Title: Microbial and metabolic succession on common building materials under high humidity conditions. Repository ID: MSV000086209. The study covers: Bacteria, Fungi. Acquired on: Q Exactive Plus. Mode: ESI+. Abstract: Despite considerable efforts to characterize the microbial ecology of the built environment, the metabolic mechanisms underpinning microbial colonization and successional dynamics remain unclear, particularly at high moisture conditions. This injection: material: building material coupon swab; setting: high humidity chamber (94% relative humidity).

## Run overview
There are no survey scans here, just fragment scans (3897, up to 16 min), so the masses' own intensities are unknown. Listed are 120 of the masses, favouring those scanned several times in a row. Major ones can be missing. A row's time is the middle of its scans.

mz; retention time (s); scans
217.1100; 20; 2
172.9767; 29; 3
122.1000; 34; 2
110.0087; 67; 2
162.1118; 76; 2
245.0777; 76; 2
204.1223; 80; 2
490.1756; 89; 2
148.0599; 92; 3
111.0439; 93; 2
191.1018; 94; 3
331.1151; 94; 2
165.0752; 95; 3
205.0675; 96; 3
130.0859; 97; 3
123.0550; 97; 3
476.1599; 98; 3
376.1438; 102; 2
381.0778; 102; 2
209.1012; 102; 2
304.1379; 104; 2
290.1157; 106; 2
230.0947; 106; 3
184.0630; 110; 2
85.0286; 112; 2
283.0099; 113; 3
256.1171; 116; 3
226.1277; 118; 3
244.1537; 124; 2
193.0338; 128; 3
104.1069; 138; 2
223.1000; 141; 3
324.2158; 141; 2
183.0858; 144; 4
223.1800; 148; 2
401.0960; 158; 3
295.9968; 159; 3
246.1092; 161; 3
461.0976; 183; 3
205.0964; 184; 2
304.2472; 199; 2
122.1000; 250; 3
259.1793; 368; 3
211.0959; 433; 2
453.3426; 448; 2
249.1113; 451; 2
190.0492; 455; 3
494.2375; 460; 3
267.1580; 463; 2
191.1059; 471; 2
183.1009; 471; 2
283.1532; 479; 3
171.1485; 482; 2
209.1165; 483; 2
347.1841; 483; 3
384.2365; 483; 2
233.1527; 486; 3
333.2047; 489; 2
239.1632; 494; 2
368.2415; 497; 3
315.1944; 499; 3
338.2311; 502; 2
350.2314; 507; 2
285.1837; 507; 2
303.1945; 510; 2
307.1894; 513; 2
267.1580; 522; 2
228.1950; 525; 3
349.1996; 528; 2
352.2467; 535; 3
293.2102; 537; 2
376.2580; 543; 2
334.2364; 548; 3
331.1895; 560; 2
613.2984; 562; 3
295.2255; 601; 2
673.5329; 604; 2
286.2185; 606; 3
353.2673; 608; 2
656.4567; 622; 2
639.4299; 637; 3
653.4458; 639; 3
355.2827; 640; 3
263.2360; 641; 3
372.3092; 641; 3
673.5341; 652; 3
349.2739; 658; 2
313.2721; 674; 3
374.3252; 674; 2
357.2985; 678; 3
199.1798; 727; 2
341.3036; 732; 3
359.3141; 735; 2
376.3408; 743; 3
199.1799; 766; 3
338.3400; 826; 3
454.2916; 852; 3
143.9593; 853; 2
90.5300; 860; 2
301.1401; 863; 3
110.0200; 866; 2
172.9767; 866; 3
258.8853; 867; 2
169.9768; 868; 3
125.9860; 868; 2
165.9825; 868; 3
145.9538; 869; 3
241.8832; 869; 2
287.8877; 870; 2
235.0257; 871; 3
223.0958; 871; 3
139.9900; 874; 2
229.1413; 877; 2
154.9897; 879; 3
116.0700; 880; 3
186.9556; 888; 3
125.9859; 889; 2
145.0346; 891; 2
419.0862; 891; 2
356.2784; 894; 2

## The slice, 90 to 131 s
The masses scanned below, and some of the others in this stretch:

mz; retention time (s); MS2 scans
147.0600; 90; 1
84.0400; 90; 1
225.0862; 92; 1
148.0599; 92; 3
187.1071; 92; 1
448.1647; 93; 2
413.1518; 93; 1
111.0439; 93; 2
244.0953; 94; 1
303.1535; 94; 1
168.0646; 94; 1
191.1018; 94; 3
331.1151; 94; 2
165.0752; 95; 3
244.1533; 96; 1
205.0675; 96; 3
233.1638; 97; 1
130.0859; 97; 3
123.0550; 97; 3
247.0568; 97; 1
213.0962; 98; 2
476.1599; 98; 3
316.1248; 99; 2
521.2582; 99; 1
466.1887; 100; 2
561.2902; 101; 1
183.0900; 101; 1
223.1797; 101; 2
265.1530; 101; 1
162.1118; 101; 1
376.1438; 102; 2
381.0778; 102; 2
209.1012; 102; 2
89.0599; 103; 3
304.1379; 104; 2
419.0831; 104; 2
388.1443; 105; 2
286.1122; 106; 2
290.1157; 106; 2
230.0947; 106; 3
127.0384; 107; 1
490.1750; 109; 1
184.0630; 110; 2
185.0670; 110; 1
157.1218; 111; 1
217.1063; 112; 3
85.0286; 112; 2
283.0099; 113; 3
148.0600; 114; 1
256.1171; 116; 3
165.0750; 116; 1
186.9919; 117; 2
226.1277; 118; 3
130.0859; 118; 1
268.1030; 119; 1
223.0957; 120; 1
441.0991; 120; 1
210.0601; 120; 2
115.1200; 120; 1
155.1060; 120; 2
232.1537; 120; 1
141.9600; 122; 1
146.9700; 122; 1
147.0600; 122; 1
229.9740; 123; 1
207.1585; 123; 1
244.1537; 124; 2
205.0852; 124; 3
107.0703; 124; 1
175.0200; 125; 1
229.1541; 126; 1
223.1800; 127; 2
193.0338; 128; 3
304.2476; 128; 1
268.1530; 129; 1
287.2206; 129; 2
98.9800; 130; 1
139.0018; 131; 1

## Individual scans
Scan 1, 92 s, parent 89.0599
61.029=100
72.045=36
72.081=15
The ion is C4H9O2+. Possibly formed in the source. (p = 0.98).
Peak formulas, by exact mass:
- m/z 61.029 C2H5O2+ loss of C2H4

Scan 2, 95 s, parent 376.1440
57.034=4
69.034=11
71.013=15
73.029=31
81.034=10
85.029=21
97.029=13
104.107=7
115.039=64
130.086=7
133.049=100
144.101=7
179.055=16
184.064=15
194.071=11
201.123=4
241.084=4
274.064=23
Likely formula C12H22O12 ([M+NH4]+, ion C12H26NO12+). (p = 0.97).
Structure candidates for C12H22O12 [M+NH4]+, most likely first:
- Lactobionic acid, O=C(O)C(O)C(O)C(OC1OC(CO)C(O)C(O)C1O)C(O)CO 18%
- O=C(O)C(O)C(O)C(OC1OC(O)C(CO)C(O)C1O)C(O)CO 3%
- other 79%
Peak formulas, by exact mass:
- m/z 57.034 C3H5O+
- m/z 69.034 C4H5O+
- m/z 71.013 C3H3O2+
- m/z 73.029 C3H5O2+
- m/z 81.034 C5H5O+
- m/z 85.029 C4H5O2+
- m/z 97.029 C5H5O2+
- m/z 115.039 C5H7O3+
- m/z 133.049 C5H9O4+
- m/z 179.055 C6H11O6+

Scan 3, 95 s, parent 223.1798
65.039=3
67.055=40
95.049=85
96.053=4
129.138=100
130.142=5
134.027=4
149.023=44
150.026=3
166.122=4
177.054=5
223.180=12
Likely formula C13H22N2O ([M+H]+, ion C13H23N2O+). (p = 0.99).
Structure candidates for C13H22N2O [M+H]+, most likely first:
- Nigragillin, CC=CC=CC(=O)N1CC(C)N(C)CC1C 28%
- 1-(2,4,6-trimethylpiperazin-1-yl)hexa-2,4-dien-1-one, CC=CC=CC(=O)N1C(C)CN(C)CC1C 10%
- other 62%
Peak formulas, by exact mass:
- m/z 67.055 C5H7+
- m/z 95.049 C6H7O+
- m/z 129.138 C7H17N2+ loss of C6H6O
- m/z 166.122 C10H16NO+ loss of C3H7N
- m/z 223.180 precursor

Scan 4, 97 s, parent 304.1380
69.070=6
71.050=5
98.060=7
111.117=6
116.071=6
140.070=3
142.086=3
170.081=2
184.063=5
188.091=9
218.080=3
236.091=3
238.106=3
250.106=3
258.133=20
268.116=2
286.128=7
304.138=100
The ion is C13H22NO7+. (p = 1.00). Likely class: Carboxylic acids and derivatives.
Peak formulas, by exact mass:
- m/z 69.070 C5H9+
- m/z 71.050 C4H7O+
- m/z 98.060 C5H8NO+
- m/z 111.117 C8H15+
- m/z 116.071 C5H10NO2+
- m/z 140.070 C7H10NO2+
- m/z 142.086 C7H12NO2+
- m/z 170.081 C8H12NO3+
- m/z 188.091 C8H14NO4+
- m/z 218.080 C12H12NO3+
- m/z 236.091 C12H14NO4+
- m/z 238.106 C12H16NO4+
- m/z 250.106 C13H16NO4+ loss of 3 H2O
- m/z 258.133 C12H20NO5+ loss of CH2O2
- m/z 286.128 C13H20NO6+ loss of H2O
- m/z 304.138 precursor

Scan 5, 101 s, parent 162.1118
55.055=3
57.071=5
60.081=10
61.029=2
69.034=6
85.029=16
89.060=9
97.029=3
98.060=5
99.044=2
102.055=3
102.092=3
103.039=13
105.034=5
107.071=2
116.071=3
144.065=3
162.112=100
The ion is C7H16NO3+. (p = 1.00).
Peak formulas, by exact mass:
- m/z 55.055 C4H7+
- m/z 57.071 C4H9+
- m/z 60.081 C3H10N+
- m/z 61.029 C2H5O2+
- m/z 69.034 C4H5O+
- m/z 85.029 C4H5O2+
- m/z 89.060 C4H9O2+ loss of C3H7NO
- m/z 98.060 C5H8NO+
- m/z 99.044 C5H7O2+
- m/z 102.055 C4H8NO2+ loss of C3H8O
- m/z 102.092 C5H12NO+ loss of C2H4O2
- m/z 103.039 C4H7O3+ loss of C3H9N
- m/z 107.071 C4H11O3+ loss of C3H5N
- m/z 116.071 C5H10NO2+ loss of C2H6O
- m/z 162.112 precursor

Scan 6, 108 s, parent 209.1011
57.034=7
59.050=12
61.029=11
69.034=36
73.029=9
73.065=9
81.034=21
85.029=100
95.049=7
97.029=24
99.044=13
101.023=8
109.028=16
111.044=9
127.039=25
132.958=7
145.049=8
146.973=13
Likely formula C8H16O6 ([M+H]+, ion C8H17O6+). (p = 0.94).
Structure candidates for C8H16O6 [M+H]+, most likely first:
- Eleutheroside C, CCOC1OC(CO)C(O)C(O)C1O 35%
- other 65%
Peak formulas, by exact mass:
- m/z 57.034 C3H5O+
- m/z 59.050 C3H7O+
- m/z 61.029 C2H5O2+
- m/z 69.034 C4H5O+
- m/z 73.029 C3H5O2+
- m/z 73.065 C4H9O+
- m/z 81.034 C5H5O+
- m/z 85.029 C4H5O2+
- m/z 95.049 C6H7O+
- m/z 97.029 C5H5O2+
- m/z 99.044 C5H7O2+
- m/z 101.023 C4H5O3+
- m/z 109.028 C6H5O2+
- m/z 111.044 C6H7O2+
- m/z 127.039 C6H7O3+
- m/z 145.049 C6H9O4+

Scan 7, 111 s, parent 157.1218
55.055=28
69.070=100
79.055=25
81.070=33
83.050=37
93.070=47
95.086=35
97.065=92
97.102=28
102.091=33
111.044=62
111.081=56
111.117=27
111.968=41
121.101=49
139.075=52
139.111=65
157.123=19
Likely formula C9H16O2 ([M+H]+, ion C9H17O2+). (p = 0.95).
Structure candidates for C9H16O2 [M+H]+, most likely first:
- Delta-nonalactone, CCCCC1CCCC(=O)O1 11%
- Hept-trans-2-en-1-yl acetate, CCCCC=CCOC(C)=O 7%
- Allyl hexanoate, C=CCOC(=O)CCCCC 7%
- hex-2-en-1-yl propanoate, CCCC=CCOC(=O)CC 4%
- other 71%
Peak formulas, by exact mass:
- m/z 55.055 C4H7+
- m/z 69.070 C5H9+ loss of C4H8O2
- m/z 79.055 C6H7+
- m/z 81.070 C6H9+ loss of C3H8O2
- m/z 83.050 C5H7O+ loss of C4H10O
- m/z 93.070 C7H9+
- m/z 95.086 C7H11+ loss of C2H6O2
- m/z 97.065 C6H9O+ loss of C3H8O
- m/z 97.102 C7H13+ loss of C2H4O2
- m/z 111.081 C7H11O+ loss of C2H6O
- m/z 111.117 C8H15+ loss of CH2O2
- m/z 121.101 C9H13+ loss of 2 H2O
- m/z 139.111 C9H15O+ loss of H2O
- m/z 157.123 precursor

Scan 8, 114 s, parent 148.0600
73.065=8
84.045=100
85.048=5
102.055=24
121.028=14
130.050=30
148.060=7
C5H9NO4, seen as [M+H]+. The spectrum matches glutamic acid, C(=O)(O)CCC(N)C(=O)O (MSI level 2).
Peak formulas, by exact mass:
- m/z 84.045 C4H6NO+ loss of CH2O2 + H2O
- m/z 102.055 C4H8NO2+ loss of CH2O2
- m/z 130.050 C5H8NO3+ loss of H2O
- m/z 148.060 precursor

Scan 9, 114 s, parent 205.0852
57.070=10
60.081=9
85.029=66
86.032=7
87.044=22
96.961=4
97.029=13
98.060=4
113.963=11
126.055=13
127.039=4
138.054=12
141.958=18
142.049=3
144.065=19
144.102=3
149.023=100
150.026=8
The ion is C12H13O3+. (p = 0.96).
Structure candidates for C12H14O4 [M+H-H2O]+, most likely first:
- Monobutyl phthalate, CCCCOC(=O)c1ccccc1C(=O)O 26%
- Diethyl phthalate, CCOC(=O)c1ccccc1C(=O)OCC 6%
- other 68%
Peak formulas, by exact mass:
- m/z 57.070 C4H9+
- m/z 85.029 C4H5O2+
- m/z 87.044 C4H7O2+
- m/z 97.029 C5H5O2+
- m/z 127.039 C6H7O3+ loss of C6H6
- m/z 149.023 C8H5O3+ loss of C4H8

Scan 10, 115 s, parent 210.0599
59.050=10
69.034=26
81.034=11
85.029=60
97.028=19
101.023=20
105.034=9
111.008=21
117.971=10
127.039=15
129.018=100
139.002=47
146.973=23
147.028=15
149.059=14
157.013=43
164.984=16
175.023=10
Likely formula C6H8O7 ([M+NH4]+, ion C6H12NO7+). (p = 0.98).
Structure candidates for C6H8O7 [M+NH4]+, most likely first:
- Citric acid, O=C(O)CC(O)(CC(=O)O)C(=O)O 49%
- 2-(dioxiran-3-ylmethyl)-2-hydroxybutanedioic acid, O=C(O)CC(O)(CC1OO1)C(=O)O 5%
- 4,5-dehydro-glucuronic acid, O=C(O)C1=C(O)C(O)C(O)C(O)O1 3%
- Glucaro-1,4-lactone, O=C1OC(C(O)C(=O)O)C(O)C1O 3%
- other 40%
Peak formulas, by exact mass:
- m/z 59.050 C3H7O+
- m/z 69.034 C4H5O+
- m/z 81.034 C5H5O+
- m/z 85.029 C4H5O2+
- m/z 97.028 C5H5O2+
- m/z 101.023 C4H5O3+
- m/z 111.008 C5H3O3+
- m/z 129.018 C5H5O4+
- m/z 147.028 C5H7O5+ loss of CH5NO2
- m/z 157.013 C6H5O5+ loss of 2 H2O + NH3
- m/z 175.023 C6H7O6+ loss of H2O + NH3

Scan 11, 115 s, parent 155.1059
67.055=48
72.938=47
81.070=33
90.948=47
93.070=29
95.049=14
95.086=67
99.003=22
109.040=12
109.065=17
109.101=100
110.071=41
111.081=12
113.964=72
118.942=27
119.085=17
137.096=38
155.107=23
The ion is C9H15O2+. (p = 1.00).
Peak formulas, by exact mass:
- m/z 67.055 C5H7+ loss of C4H8O2
- m/z 81.070 C6H9+ loss of C3H6O2
- m/z 93.070 C7H9+ loss of C2H6O2
- m/z 95.049 C6H7O+ loss of C3H8O
- m/z 95.086 C7H11+ loss of C2H4O2
- m/z 109.065 C7H9O+ loss of C2H6O
- m/z 109.101 C8H13+ loss of CH2O2
- m/z 111.081 C7H11O+ loss of C2H4O
- m/z 119.085 C9H11+ loss of 2 H2O
- m/z 137.096 C9H13O+ loss of H2O
- m/z 155.107 precursor

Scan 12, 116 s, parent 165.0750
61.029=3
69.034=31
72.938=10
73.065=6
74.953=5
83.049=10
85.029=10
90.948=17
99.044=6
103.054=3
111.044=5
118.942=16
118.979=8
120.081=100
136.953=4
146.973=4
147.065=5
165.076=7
Small ions: 99.044 C5H7O2+, 73.065 C4H9O+.

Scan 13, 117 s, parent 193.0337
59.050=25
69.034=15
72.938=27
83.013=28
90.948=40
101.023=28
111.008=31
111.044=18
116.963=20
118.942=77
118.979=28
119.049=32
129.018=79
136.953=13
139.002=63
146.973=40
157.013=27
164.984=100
Likely formula C6H8O7 ([M+H]+, ion C6H9O7+). Some main peaks are unassigned, so the spectrum may be mixed.

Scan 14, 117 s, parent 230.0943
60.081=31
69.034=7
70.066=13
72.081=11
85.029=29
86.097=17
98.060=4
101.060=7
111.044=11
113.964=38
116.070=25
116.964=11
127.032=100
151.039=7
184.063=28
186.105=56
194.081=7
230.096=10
The ion is C9H16N3O2S+. (p = 1.00). Likely class: Carboxylic acids and derivatives.
Peak formulas, by exact mass:
- m/z 60.081 C3H10N+
- m/z 69.034 C4H5O+
- m/z 70.066 C4H8N+
- m/z 72.081 C4H10N+
- m/z 85.029 C4H5O2+
- m/z 86.097 C5H12N+
- m/z 98.060 C5H8NO+
- m/z 101.060 C5H9O2+
- m/z 111.044 C6H7O2+
- m/z 113.964 C3NO2S+
- m/z 116.070 C5H10NO2+
- m/z 127.032 C5H7N2S+
- m/z 186.105 C8H16N3S+ loss of CO2
- m/z 230.096 precursor

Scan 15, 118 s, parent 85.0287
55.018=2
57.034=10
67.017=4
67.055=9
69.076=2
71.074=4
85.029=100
Likely formula C4H4O2 ([M+H]+, ion C4H5O2+). (p = 0.80).
Peak formulas, by exact mass:
- m/z 55.018 C3H3O+ loss of CH2O
- m/z 57.034 C3H5O+ loss of CO
- m/z 67.017 C4H3O+ loss of H2O
- m/z 85.029 precursor

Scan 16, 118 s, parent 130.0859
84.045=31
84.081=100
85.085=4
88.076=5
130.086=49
[M+H]+ of C6H11NO2; best candidate, uncertain: Pipecolic acid, O=C(O)C1CCCCN1. (p = 0.69). Likely class: Carboxylic acids and derivatives.
Structure candidates for C6H11NO2 [M+H]+, most likely first:
- Pipecolic acid, O=C(O)C1CCCCN1 69%
- other 31%
Peak formulas, by exact mass:
- m/z 84.045 C4H6NO+ loss of C2H6O
- m/z 84.081 C5H10N+ loss of CH2O2
- m/z 88.076 C4H10NO+ loss of C2H2O
- m/z 130.086 precursor

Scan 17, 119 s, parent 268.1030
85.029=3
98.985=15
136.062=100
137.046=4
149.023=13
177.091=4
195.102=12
[M+H]+ of C10H13N5O4; a weak lead is Adenosine, Nc1ncnc2c1ncn2C1OC(CO)C(O)C1O or something close to it. (p = 0.69).
Structure candidates for C10H13N5O4 [M+H]+, most likely first:
- Adenosine, Nc1ncnc2c1ncn2C1OC(CO)C(O)C1O 30%
- other 70%
Peak formulas, by exact mass:
- m/z 136.062 C5H6N5+

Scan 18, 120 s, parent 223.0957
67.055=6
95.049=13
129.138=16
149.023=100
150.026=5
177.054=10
Likely Diethyl phthalate, CCOC(=O)c1ccccc1C(=O)OCC (C12H14O4, [M+H]+). (p = 0.77).
Structure candidates for C12H14O4 [M+H]+, most likely first:
- Diethyl phthalate, CCOC(=O)c1ccccc1C(=O)OCC 77%
- other 23%
Peak formulas, by exact mass:
- m/z 67.055 C5H7+
- m/z 95.049 C6H7O+
- m/z 149.023 C8H5O3+ loss of C4H10O
- m/z 177.054 C10H9O3+ loss of C2H6O

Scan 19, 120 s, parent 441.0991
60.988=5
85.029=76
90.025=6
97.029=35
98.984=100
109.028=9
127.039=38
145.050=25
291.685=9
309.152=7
Likely formula C12H25O15P ([M+H]+, ion C12H26O15P+). (p = 0.84).
Peak formulas, by exact mass:
- m/z 85.029 C4H5O2+
- m/z 97.029 C5H5O2+
- m/z 98.984 H4O4P+
- m/z 109.028 C6H5O2+
- m/z 127.039 C6H7O3+
- m/z 145.050 C6H9O4+

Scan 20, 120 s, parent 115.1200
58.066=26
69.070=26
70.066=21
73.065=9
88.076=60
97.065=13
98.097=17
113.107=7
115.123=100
Likely formula C6H14N2 ([M+H]+, ion C6H15N2+). (p = 0.82).
Peak formulas, by exact mass:
- m/z 58.066 C3H8N+ loss of C3H7N
- m/z 69.070 C5H9+ loss of CH6N2
- m/z 70.066 C4H8N+ loss of C2H7N
- m/z 98.097 C6H12N+ loss of NH3
- m/z 115.123 precursor

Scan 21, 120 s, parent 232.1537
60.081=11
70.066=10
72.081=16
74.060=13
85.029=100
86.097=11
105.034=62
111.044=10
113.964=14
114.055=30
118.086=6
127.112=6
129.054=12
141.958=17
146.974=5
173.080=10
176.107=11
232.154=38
acylcarnitine; CAR 4:0; C11H21NO4; [M+H]+.
Peak formulas, by exact mass:
- m/z 60.081 C3H10N+
- m/z 70.066 C4H8N+
- m/z 72.081 C4H10N+
- m/z 74.060 C3H8NO+
- m/z 85.029 C4H5O2+
- m/z 86.097 C5H12N+
- m/z 105.034 C7H5O+
- m/z 111.044 C6H7O2+
- m/z 114.055 C5H8NO2+
- m/z 118.086 C5H12NO2+
- m/z 127.112 C8H15O+
- m/z 129.054 C6H9O3+
- m/z 173.080 C8H13O4+ loss of C3H9N
- m/z 232.154 precursor

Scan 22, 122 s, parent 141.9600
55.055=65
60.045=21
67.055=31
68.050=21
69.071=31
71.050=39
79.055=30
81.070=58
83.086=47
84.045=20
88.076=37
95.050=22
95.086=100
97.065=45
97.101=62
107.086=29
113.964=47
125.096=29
Unknown.

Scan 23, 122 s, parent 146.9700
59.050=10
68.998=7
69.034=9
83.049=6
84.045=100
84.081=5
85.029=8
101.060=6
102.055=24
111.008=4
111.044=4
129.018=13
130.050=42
No annotation.

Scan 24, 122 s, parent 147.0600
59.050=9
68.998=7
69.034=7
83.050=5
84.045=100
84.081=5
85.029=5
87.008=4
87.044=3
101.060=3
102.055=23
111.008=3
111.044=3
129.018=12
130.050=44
Small ions: 84.081 C5H10N+, 84.045 C4H6NO+, 69.034 C4H5O+, 59.050 C3H7O+. Commonly read as 84.045 (glutamate or glutamine fragment), though other structures fit.

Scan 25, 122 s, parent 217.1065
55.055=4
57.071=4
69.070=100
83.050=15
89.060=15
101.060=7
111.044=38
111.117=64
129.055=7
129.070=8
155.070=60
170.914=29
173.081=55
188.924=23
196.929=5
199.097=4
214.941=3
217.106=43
Likely formula C10H16O5 ([M+H]+, ion C10H17O5+). (p = 0.86).
Peak formulas, by exact mass:
- m/z 55.055 C4H7+
- m/z 57.071 C4H9+
- m/z 69.070 C5H9+
- m/z 83.050 C5H7O+
- m/z 89.060 C4H9O2+
- m/z 101.060 C5H9O2+
- m/z 111.044 C6H7O2+
- m/z 111.117 C8H15+
- m/z 129.055 C6H9O3+ loss of C4H8O2
- m/z 155.070 C8H11O3+ loss of C2H6O2
- m/z 173.081 C8H13O4+ loss of C2H4O
- m/z 217.106 precursor

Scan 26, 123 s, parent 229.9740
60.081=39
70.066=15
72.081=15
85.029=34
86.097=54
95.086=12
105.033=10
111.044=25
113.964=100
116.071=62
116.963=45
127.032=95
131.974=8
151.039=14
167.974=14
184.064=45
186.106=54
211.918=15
Probably not a sample metabolite as such: iron adduct ion, FeC6H8NO5+. (p = 0.66)

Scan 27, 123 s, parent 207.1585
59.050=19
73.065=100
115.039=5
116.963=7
Likely formula C10H22O4 ([M+H]+, ion C10H23O4+). (p = 0.96). Likely class: Organooxygen compounds.
Structure candidates for C10H22O4 [M+H]+, most likely first:
- COCC(C)OCC(C)OCC(C)O 44%
- 2-[2-(2-methoxypropoxy)propoxy]propan-1-ol, COC(C)COC(C)COC(C)CO 4%
- other 52%
Peak formulas, by exact mass:
- m/z 59.050 C3H7O+
- m/z 73.065 C4H9O+

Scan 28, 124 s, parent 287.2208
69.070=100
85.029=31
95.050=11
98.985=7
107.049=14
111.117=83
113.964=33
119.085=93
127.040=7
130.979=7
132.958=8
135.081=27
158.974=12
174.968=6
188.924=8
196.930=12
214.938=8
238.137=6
[M+H]+ of C16H30O4; a weak lead is 2,2,4-Trimethyl-1,3-pentadienol diisobutyrate, CC(C)C(=O)OCC(C)(C)C(OC(=O)C(C)C)C(C)C or something close to it. (p = 0.50).
Structure candidates for C16H30O4 [M+H]+, most likely first:
- 2,2,4-Trimethyl-1,3-pentadienol diisobutyrate, CC(C)C(=O)OCC(C)(C)C(OC(=O)C(C)C)C(C)C 36%
- 2,4,4-trimethylpentane-1,3-diyl bis(2-methylpropanoate), CC(C)C(=O)OCC(C)C(OC(=O)C(C)C)C(C)(C)C 6%
- other 58%
Peak formulas, by exact mass:
- m/z 69.070 C5H9+
- m/z 85.029 C4H5O2+
- m/z 95.050 C6H7O+
- m/z 107.049 C7H7O+
- m/z 111.117 C8H15+
- m/z 119.085 C9H11+
- m/z 127.040 C6H7O3+
- m/z 135.081 C9H11O+

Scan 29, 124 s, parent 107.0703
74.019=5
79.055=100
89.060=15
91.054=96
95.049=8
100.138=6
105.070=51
The ion is C4H11O3+. A better scan would help confirm this. Some main peaks are unassigned, so the spectrum may be mixed.

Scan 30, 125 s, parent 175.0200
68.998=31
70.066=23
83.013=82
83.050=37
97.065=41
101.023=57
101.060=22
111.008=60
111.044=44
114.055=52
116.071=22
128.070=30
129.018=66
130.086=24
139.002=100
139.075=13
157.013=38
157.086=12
Unknown.

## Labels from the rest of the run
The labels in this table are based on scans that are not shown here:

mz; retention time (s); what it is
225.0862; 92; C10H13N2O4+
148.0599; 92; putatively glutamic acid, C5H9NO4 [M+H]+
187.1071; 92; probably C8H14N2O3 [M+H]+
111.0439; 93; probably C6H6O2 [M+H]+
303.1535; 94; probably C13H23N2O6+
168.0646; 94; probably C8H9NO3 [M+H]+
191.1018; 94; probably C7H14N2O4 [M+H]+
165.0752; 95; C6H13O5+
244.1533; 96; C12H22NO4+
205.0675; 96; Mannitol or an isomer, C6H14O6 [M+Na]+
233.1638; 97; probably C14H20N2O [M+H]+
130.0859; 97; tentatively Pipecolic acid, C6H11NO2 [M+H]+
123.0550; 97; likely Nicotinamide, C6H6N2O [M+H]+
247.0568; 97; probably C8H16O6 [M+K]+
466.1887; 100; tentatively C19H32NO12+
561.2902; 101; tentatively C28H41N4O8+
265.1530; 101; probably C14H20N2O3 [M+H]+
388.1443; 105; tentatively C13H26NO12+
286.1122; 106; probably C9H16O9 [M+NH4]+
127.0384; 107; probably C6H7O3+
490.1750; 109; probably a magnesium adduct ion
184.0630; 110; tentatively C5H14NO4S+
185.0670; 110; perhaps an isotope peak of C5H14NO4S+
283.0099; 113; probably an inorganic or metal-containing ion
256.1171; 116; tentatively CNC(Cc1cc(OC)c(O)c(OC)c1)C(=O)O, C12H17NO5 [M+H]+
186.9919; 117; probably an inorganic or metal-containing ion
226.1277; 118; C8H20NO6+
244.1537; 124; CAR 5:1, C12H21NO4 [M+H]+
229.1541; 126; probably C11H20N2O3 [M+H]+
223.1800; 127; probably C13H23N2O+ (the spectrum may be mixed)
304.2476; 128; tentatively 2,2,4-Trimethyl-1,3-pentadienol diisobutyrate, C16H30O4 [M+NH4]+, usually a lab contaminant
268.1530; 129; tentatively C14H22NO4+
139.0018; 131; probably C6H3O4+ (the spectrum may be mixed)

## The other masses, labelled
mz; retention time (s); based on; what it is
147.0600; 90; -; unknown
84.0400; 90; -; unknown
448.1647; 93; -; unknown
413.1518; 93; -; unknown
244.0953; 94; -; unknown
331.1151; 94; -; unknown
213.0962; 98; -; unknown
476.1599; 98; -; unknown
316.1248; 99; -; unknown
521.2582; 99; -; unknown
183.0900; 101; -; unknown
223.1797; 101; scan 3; probably C13H22N2O [M+H]+
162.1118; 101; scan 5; C7H16NO3+
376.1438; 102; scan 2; probably C12H22O12 [M+NH4]+
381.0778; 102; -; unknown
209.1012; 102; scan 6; probably C8H16O6 [M+H]+
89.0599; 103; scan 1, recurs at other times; C4H9O2+ (perhaps background, or a peak's tail)
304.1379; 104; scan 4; C13H22NO7+
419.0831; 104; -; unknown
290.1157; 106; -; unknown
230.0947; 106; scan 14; C9H16N3O2S+
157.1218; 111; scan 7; probably C9H16O2 [M+H]+
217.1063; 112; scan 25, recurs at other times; probably C10H16O5 [M+H]+ (perhaps background, or a peak's tail)
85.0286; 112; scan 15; probably C4H4O2 [M+H]+
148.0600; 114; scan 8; putatively glutamic acid, C5H9NO4 [M+H]+
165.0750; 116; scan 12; unknown
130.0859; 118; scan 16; tentatively Pipecolic acid, C6H11NO2 [M+H]+
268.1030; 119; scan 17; tentatively Adenosine or an isomer, C10H13N5O4 [M+H]+
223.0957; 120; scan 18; likely Diethyl phthalate, C12H14O4 [M+H]+, usually a lab contaminant
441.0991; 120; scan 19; probably C12H25O15P [M+H]+
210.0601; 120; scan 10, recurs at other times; probably C6H8O7 [M+NH4]+ (perhaps background, or a peak's tail)
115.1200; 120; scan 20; probably C6H14N2 [M+H]+
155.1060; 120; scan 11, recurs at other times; C9H15O2+ (perhaps background, or a peak's tail)
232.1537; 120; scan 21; CAR 4:0, C11H21NO4 [M+H]+
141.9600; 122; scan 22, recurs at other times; unknown (perhaps background, or a peak's tail)
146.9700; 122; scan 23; unknown
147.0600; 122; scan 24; unknown
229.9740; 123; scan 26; probably an iron adduct ion
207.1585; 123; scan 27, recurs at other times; probably C10H22O4 [M+H]+ (perhaps background, or a peak's tail)
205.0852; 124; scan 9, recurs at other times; C12H13O3+ (perhaps background, or a peak's tail)
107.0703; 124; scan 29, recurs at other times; probably C4H11O3+ (the spectrum may be mixed) (perhaps background, or a peak's tail)
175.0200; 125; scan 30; unknown
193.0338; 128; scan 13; probably C6H8O7 [M+H]+ (the spectrum may be mixed)
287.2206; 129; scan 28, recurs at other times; tentatively 2,2,4-Trimethyl-1,3-pentadienol diisobutyrate or an isomer, C16H30O4 [M+H]+, usually a lab contaminant (perhaps background, or a peak's tail)
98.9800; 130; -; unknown